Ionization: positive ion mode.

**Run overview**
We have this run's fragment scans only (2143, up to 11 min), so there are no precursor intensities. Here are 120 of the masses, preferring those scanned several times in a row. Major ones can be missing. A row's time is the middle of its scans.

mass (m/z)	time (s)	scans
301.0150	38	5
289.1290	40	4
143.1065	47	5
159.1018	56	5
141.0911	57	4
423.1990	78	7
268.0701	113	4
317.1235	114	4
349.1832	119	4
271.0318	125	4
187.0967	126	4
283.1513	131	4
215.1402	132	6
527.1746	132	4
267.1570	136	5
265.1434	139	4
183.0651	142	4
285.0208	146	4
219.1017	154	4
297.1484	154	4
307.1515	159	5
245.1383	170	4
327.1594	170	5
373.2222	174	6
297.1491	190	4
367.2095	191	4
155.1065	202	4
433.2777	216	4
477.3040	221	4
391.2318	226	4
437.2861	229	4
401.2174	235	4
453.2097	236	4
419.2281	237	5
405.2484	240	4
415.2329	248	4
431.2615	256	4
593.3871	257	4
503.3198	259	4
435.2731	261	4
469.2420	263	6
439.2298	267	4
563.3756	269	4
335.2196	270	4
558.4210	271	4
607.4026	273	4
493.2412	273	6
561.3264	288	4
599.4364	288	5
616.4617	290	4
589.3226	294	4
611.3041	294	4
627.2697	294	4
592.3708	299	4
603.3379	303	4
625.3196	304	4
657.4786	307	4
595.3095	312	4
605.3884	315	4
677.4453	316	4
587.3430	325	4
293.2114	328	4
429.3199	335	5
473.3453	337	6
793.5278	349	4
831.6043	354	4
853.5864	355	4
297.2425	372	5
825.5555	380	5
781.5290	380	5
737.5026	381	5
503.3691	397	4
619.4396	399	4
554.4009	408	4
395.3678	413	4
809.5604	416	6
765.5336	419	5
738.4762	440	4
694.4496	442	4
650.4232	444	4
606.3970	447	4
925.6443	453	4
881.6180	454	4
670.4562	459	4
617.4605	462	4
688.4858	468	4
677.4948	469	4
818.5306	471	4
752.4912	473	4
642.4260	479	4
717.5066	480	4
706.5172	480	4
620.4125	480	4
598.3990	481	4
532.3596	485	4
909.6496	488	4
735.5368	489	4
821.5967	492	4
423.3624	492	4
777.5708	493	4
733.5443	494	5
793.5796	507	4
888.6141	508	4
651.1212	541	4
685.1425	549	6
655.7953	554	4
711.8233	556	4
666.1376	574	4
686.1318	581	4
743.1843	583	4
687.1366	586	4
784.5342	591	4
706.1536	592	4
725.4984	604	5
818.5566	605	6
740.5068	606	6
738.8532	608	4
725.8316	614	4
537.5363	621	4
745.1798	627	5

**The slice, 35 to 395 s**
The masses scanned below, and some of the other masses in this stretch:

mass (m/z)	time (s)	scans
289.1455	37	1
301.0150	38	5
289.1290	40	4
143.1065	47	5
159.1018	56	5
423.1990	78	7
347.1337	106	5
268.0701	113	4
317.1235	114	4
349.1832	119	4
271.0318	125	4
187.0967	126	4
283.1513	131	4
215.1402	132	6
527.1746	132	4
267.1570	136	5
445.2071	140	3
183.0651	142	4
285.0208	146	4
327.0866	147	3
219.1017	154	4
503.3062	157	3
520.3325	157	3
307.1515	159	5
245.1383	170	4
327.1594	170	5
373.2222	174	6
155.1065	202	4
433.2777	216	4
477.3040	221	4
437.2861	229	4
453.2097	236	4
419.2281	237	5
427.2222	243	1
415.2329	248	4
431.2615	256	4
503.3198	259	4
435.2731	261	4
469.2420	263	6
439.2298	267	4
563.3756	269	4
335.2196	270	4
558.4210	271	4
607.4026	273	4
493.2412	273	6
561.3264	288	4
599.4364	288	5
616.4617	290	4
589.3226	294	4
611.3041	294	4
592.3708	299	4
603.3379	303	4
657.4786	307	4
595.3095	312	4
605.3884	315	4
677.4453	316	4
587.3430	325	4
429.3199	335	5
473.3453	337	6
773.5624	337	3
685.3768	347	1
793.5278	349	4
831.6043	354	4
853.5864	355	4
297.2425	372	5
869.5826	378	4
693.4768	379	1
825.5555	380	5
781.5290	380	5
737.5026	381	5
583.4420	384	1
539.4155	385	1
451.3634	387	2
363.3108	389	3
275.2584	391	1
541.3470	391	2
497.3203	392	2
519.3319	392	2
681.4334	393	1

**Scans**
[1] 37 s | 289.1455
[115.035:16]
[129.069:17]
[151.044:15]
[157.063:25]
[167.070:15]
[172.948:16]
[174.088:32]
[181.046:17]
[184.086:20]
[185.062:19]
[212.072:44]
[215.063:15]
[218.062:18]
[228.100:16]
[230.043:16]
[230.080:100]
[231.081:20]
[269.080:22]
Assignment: Fragments with one fitting formula: 129.069 C10H9+. Formula: undetermined. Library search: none.

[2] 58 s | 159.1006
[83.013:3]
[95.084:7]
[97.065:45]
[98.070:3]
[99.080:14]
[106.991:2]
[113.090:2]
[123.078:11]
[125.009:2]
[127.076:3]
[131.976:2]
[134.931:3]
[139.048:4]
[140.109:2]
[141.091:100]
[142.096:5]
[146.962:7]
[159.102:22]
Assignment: Assigned product ions: 141.091 C8H13O2+, 99.080 C6H11O+, 97.065 C6H9O+. Ion C8H15O3+, likely [M+H]+ of C8H14O3; structure open. (p = 0.98).
Candidates for C8H14O3 [M+H]+, with the chance of each: 7-keto-n-caprylic acid, CC(=O)CCCCCC(=O)O, p=10% | something else, p=90%

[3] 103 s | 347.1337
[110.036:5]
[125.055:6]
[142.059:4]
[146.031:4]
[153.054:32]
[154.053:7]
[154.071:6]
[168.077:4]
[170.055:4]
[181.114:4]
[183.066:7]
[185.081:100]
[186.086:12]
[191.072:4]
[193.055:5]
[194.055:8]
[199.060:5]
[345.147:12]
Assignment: Assigned ions: 199.060 C9H11O5+, 185.081 C9H13O4+, 153.054 C8H9O3+. Ion C15H23O9+, likely [M+H]+ of C15H22O9; structure open. (p = 0.93)

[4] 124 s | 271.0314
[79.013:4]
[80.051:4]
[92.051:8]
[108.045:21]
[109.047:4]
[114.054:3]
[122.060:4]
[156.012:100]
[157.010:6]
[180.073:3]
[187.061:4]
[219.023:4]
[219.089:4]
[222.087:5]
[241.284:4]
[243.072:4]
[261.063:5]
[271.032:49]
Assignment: Fragment formulas: 156.012 C6H6NO2S+, 108.045 C6H6NO+. sulfamethizole, Cc1nnc(NS(=O)(=O)c2ccc(N)cc2)s1; C9H10N4O2S2, [M+H]+. No standard was run. (p = 1.00). Likely class: Benzene and substituted derivatives.
Candidates for C9H10N4O2S2 [M+H]+, with the chance of each: sulfamethizole, Cc1nnc(NS(=O)(=O)c2ccc(N)cc2)s1, p=100% | something else, p=0%

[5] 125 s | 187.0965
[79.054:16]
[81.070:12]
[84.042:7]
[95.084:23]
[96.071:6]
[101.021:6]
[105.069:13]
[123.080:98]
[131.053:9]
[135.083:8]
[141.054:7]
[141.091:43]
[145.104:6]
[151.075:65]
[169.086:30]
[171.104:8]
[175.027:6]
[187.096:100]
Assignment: Fragment formulas: 169.086 C9H13O3+, 151.075 C9H11O2+, 141.091 C8H13O2+, 123.080 C8H11O+, 105.069 C8H9+, 79.054 C6H7+. Ion C9H15O4+, likely [M+H]+ of C9H14O4; structure open. (p = 0.95).
Candidates for C9H14O4 [M+H]+, with the chance of each: 3-(7-oxooxepan-2-yl)propanoic acid, O=C(O)CCC1CCCCC(=O)O1, p=6% | something else, p=94%

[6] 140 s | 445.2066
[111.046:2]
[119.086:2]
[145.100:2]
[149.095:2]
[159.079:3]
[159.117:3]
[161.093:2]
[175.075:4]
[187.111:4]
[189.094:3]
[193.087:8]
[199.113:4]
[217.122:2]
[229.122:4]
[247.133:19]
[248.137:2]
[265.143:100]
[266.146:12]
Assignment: Peaks explained: 265.143 C15H21O4+, 247.133 C15H19O3+, 229.122 C15H17O2+, 187.111 C13H15O+, 175.075 C11H11O2+, 159.117 C12H15+. [M+H]+ of C21H32O10; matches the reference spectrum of CC(C=CC1(O)C2(C)COC1(C)CC(OC1OC(CO)C(O)C(O)C1O)C2)=CC(=O)O. A positional isomer or stereoisomer could give the same spectrum. Class: Lipids and lipid-like molecules > Prenol lipids.

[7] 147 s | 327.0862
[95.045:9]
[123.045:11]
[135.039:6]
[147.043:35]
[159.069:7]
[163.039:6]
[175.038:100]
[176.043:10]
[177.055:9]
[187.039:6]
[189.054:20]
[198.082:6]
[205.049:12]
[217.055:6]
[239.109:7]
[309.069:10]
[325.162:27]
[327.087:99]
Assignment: Fragments: 175.038 C10H7O3+, 147.043 C9H7O2+. The ion is C18H15O6+. (p = 0.98)

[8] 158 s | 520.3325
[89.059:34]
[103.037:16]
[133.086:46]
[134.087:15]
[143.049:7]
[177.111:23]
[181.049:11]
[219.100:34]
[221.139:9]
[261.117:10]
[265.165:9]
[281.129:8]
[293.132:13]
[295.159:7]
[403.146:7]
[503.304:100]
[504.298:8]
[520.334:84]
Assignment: Fragments: 503.304 C22H47O12+, 219.100 C13H15O3+, 133.086 C6H13O3+. undecaethylene glycol, OCCOCCOCCOCCOCCOCCOCCOCCOCCOCCOCCO; C22H46O12, [M+NH4]+. No standard was run. (p = 0.96). Likely class: Organooxygen compounds.
Candidates for C22H46O12 [M+NH4]+, with the chance of each: undecaethylene glycol, OCCOCCOCCOCCOCCOCCOCCOCCOCCOCCOCCO, p=96% | something else, p=4%

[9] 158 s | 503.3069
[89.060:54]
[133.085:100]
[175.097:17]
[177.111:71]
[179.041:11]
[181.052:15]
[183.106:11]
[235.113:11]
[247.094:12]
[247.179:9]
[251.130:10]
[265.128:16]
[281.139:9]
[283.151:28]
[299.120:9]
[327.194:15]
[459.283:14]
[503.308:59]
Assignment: Elutes with scan 8, and together they fit one molecule, C22H46O12, as [M+NH4]+ there and [M+H]+ here. Assigned product ions: 177.111 C8H17O4+, 133.085 C6H13O3+, 89.060 C4H9O2+. [M+H]+ of C22H46O12, probably undecaethylene glycol, OCCOCCOCCOCCOCCOCCOCCOCCOCCOCCOCCO. (p = 0.83). Likely class: Organooxygen compounds.
Candidates for C22H46O12 [M+H]+, with the chance of each: undecaethylene glycol, OCCOCCOCCOCCOCCOCCOCCOCCOCCOCCOCCO, p=83% | something else, p=17%

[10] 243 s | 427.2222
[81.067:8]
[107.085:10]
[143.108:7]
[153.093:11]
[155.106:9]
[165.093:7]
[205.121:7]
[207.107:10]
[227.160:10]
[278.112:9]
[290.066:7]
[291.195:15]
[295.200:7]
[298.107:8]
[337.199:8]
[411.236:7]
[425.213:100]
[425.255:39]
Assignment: Fragments with one fitting formula: 107.085 C8H11+. Formula: undetermined. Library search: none.

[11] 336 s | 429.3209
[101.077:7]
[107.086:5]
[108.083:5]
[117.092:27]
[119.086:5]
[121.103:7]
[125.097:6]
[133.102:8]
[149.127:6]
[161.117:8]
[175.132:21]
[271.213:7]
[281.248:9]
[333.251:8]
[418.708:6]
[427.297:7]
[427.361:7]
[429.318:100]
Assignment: Fragments: 281.248 C18H33O2+, 175.132 C9H19O3+, 161.117 C8H17O3+, 119.086 C9H11+, 107.086 C8H11+. Best ion formula, uncertain: C24H45O6+.

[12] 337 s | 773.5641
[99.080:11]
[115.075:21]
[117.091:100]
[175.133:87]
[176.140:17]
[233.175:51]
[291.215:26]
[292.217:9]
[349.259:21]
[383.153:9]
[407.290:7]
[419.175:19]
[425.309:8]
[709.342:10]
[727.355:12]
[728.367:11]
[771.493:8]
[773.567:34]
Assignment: Peaks explained: 349.259 C18H37O6+, 291.215 C15H31O5+, 233.175 C12H25O4+, 175.133 C9H19O3+, 117.091 C6H13O2+, 115.075 C6H11O2+. [M+H]+ of C39H80O14; best candidate, uncertain: CC(O)COC(C)COC(C)COC(C)COC(C)COC(C)COC(C)COC(C)COC(C)COC(C)COC(C)COC(C)COC(C)CO. (p = 0.66). Likely class: Organooxygen compounds.
Candidates for C39H80O14 [M+H]+, with the chance of each: CC(O)COC(C)COC(C)COC(C)COC(C)COC(C)COC(C)COC(C)COC(C)COC(C)COC(C)COC(C)COC(C)CO, p=66% | something else, p=34%

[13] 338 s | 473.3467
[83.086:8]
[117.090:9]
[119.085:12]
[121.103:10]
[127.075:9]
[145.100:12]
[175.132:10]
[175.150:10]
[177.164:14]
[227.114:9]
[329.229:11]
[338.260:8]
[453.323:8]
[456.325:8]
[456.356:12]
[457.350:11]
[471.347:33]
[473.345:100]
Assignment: Fragments with one fitting formula: 145.100 C11H13+, 127.075 C7H11O2+, 119.085 C9H11+, 83.086 C6H11+. Formula: undetermined. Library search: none.

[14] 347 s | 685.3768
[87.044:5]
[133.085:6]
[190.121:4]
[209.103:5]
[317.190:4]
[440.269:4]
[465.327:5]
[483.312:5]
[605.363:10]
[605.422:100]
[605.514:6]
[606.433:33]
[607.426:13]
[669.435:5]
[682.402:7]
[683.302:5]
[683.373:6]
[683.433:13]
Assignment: Ion C30H62NaO13S+, likely [M+Na]+ of C30H62O13S; structure open. This scan alone may not settle the call. (p = 0.72).
Candidates for C30H62O13S [M+Na]+, with the chance of each: CCCCCCCCCCCCOCCOCCOCCOCCOCCOCCOCCOCCOCCOS(=O)(=O)O, p=34% | something else, p=66%

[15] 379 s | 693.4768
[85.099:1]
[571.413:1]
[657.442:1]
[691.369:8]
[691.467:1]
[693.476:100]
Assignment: Best ion formula, uncertain: C34H70NaO12+. Another ion of the same compound would help confirm this.

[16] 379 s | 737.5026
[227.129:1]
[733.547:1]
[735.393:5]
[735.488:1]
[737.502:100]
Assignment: Best ion formula, uncertain: C36H74NaO13+. Another ion of the same compound would help confirm this.

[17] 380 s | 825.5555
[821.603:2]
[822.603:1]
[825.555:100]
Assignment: Best ion formula, uncertain: C40H82NaO15+. Another ion of the same compound would help confirm this.

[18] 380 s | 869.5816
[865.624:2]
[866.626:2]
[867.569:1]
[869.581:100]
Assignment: Best ion formula, uncertain: C42H86NaO16+. Another ion of the same compound would help confirm this.

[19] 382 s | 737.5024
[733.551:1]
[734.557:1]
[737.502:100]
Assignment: Best ion formula, uncertain: C36H74NaO13+. This scan alone may not settle the call.

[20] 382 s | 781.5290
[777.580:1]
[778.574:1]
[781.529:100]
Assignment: Best ion formula, uncertain: C38H78NaO14+. Another ion of the same compound would help confirm this.

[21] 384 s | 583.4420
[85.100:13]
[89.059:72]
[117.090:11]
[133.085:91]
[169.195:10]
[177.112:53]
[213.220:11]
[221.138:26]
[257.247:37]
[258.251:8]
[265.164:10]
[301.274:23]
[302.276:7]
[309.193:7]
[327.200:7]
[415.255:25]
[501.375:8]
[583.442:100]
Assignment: Peaks explained: 257.247 C16H33O2+, 177.112 C8H17O4+, 133.085 C6H13O3+, 89.059 C4H9O2+. Tentatively Polidocanol, CCCCCCCCCCCCOCCOCCOCCOCCOCCOCCOCCOCCOCCO or a related isomer (C30H62O10, [M+H]+). (p = 0.58) Likely class: Organooxygen compounds.

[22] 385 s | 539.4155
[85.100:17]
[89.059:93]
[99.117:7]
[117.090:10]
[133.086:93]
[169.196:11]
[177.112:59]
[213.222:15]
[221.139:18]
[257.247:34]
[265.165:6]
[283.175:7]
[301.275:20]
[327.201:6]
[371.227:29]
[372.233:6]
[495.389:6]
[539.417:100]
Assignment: Tentatively Octaethylene glycol monododecyl ether, CCCCCCCCCCCCOCCOCCOCCOCCOCCOCCOCCOCCO or a related isomer (C28H58O9, [M+H]+). (p = 0.51) Likely class: Organooxygen compounds.

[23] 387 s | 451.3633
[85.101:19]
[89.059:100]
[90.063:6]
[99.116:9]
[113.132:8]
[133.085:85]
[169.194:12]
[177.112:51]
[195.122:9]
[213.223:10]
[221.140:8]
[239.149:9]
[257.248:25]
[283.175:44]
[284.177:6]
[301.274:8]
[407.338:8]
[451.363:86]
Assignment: Fragment formulas: 283.175 C12H27O7+, 169.194 C12H25+, 85.101 C6H13+. Tentatively Hexaethylene glycol monododecyl ether, CCCCCCCCCCCCOCCOCCOCCOCCOCCOCCO or a related isomer (C24H50O7, [M+H]+). (p = 0.55) Likely class: Organooxygen compounds.

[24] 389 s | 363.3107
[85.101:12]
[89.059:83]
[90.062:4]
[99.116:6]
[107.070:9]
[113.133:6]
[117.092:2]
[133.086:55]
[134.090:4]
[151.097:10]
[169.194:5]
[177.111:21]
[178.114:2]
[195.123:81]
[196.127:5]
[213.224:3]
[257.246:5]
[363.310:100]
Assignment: Fragments: 195.123 C8H19O5+, 151.097 C6H15O4+, 107.070 C4H11O3+, 85.101 C6H13+. Tentatively 3,6,9,12-Tetraoxatetracosan-1-ol, CCCCCCCCCCCCOCCOCCOCCOCCO or a related isomer (C20H42O5, [M+H]+). (p = 0.58). Likely class: Organooxygen compounds.
Candidates for C20H42O5 [M+H]+, with the chance of each: 3,6,9,12-Tetraoxatetracosan-1-ol, CCCCCCCCCCCCOCCOCCOCCOCCO, p=41% | something else, p=59%

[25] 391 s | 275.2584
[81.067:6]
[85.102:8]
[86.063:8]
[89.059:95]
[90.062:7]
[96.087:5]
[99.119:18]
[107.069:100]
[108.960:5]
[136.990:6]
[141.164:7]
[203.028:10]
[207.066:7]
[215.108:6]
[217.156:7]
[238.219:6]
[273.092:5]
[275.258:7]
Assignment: Best ion formula, uncertain: C16H35O3+. This scan alone may not settle the call. (p = 0.69).
Candidates for C16H34O3 [M+H]+, with the chance of each: 2-(2-dodecoxyethoxy)ethanol, CCCCCCCCCCCCOCCOCCO, p=21% | something else, p=79%

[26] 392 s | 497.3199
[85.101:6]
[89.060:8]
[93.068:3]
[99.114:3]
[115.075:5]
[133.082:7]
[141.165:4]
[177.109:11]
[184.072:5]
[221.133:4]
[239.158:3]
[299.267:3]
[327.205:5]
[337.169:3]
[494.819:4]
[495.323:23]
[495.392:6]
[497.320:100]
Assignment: Fragments with one fitting formula: 115.075 C6H11O2+, 89.060 C4H9O2+, 85.101 C6H13+. Formula: undetermined. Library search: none.

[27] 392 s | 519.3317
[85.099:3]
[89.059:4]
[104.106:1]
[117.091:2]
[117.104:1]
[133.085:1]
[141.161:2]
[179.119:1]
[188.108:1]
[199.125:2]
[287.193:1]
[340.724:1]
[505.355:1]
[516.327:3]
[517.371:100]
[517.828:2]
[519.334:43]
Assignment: Best ion formula, uncertain: C28H48NaO7+. Another ion of the same compound would help confirm this. Much of the strong signal is not assigned to this ion.

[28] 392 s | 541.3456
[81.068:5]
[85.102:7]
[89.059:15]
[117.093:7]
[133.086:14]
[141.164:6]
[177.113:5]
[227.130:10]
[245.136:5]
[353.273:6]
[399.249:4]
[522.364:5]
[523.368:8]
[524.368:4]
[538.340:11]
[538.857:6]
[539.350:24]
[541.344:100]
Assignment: Fragments with one fitting formula: 141.164 C10H21+, 133.086 C6H13O3+. Formula: undetermined. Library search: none.

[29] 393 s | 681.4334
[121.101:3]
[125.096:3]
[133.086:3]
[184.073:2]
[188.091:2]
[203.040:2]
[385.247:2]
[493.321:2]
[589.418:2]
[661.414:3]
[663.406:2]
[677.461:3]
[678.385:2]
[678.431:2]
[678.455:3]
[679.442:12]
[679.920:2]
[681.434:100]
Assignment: Fragments with one fitting formula: 133.086 C6H13O3+, 125.096 C8H13O+, 121.101 C9H13+. Formula: undetermined. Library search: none.

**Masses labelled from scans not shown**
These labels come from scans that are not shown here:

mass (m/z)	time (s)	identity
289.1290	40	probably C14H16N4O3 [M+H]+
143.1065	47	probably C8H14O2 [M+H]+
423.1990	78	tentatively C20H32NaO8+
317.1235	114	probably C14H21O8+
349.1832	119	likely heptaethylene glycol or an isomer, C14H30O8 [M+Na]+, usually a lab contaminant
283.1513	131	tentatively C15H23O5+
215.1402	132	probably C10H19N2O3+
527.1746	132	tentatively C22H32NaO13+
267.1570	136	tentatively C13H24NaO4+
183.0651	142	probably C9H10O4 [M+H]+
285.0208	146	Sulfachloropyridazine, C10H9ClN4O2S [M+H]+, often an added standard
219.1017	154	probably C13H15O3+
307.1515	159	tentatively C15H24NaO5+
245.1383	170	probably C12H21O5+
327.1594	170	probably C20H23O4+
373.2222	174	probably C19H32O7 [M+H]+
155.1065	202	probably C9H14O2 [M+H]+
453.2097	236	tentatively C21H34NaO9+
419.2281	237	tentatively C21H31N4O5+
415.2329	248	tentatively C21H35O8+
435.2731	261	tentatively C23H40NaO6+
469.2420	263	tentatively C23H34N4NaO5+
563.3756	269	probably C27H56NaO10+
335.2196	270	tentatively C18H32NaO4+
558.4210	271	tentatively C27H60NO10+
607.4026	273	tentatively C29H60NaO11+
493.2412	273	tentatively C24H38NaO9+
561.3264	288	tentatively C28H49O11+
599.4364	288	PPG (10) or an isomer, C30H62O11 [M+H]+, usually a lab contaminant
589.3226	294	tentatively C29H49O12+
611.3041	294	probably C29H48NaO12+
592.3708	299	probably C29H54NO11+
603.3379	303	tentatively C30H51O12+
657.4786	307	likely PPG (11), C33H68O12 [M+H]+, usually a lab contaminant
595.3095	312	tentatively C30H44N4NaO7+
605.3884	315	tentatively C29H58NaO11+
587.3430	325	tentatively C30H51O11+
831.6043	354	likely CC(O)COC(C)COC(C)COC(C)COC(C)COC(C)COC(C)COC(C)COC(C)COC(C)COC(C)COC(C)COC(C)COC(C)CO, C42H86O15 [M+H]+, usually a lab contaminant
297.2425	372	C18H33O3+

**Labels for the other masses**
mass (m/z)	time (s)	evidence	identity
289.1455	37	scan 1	not assigned
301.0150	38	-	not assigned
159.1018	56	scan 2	probably C8H14O3 [M+H]+
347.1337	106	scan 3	probably C15H22O9 [M+H]+
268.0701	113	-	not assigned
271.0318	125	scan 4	sulfamethizole, C9H10N4O2S2 [M+H]+, often an added standard
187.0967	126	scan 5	probably C9H14O4 [M+H]+
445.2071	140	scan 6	putatively CC(C=CC1(O)C2(C)COC1(C)CC(OC1OC(CO)C(O)C(O)C1O)C2)=CC(=O)O or an isomer, C21H32O10 [M+H]+
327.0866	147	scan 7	C18H15O6+
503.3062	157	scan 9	likely undecaethylene glycol, C22H46O12 [M+H]+, usually a lab contaminant
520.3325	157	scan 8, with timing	probably [M+NH4]+ of the molecule that gives 503.3062 (likely undecaethylene glycol), usually a lab contaminant
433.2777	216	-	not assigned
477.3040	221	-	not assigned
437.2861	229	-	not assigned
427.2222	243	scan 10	not assigned
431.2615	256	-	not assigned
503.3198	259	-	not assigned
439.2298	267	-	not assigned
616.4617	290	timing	probably [M+NH4]+ of the molecule that gives 599.4364 (PPG (10) or an isomer), usually a lab contaminant
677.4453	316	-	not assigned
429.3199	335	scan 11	tentatively C24H45O6+
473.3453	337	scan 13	not assigned
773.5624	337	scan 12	tentatively CC(O)COC(C)COC(C)COC(C)COC(C)COC(C)COC(C)COC(C)COC(C)COC(C)COC(C)COC(C)COC(C)CO, C39H80O14 [M+H]+, usually a lab contaminant
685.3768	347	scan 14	probably C30H62O13S [M+Na]+
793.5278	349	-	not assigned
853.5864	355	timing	probably [M+Na]+ of the molecule that gives 831.6043 (C42H86O15), usually a lab contaminant
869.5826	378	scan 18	tentatively C42H86NaO16+, in a PEG-type series, so probably a contaminant
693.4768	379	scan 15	tentatively C34H70NaO12+, in a PEG-type series, so probably a contaminant
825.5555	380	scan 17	tentatively C40H82NaO15+, in a PEG-type series, so probably a contaminant
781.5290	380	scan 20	tentatively C38H78NaO14+, in a PEG-type series, so probably a contaminant
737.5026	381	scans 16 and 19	tentatively C36H74NaO13+, in a PEG-type series, so probably a contaminant
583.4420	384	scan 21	tentatively Polidocanol or an isomer, C30H62O10 [M+H]+, usually a lab contaminant
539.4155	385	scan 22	tentatively Octaethylene glycol monododecyl ether or an isomer, C28H58O9 [M+H]+, usually a lab contaminant
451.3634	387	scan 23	tentatively Hexaethylene glycol monododecyl ether or an isomer, C24H50O7 [M+H]+, usually a lab contaminant
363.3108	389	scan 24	tentatively 3,6,9,12-Tetraoxatetracosan-1-ol or an isomer, C20H42O5 [M+H]+, usually a lab contaminant
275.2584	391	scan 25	tentatively C16H35O3+, in a PEG-type series, so probably a contaminant
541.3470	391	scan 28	not assigned
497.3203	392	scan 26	not assigned
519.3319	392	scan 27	tentatively C28H48NaO7+ (the spectrum may be mixed)
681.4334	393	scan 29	not assigned

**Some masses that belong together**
- At 157 s, 2 masses probably come from one molecule, likely undecaethylene glycol (C22H46O12), usually a lab contaminant: 503.3062 [M+H]+ and 520.3325 [M+NH4]+.
- At 288 s, 2 masses probably come from one molecule, PPG (10) or an isomer (C30H62O11), usually a lab contaminant: 599.4364 [M+H]+ and 616.4617 [M+NH4]+.
- At 354 s, 2 masses probably come from one molecule, likely CC(O)COC(C)COC(C)COC(C)COC(C)COC(C)COC(C)COC(C)COC(C)COC(C)COC(C)COC(C)COC(C)COC(C)CO (C42H86O15), usually a lab contaminant: 831.6043 [M+H]+ and 853.5864 [M+Na]+.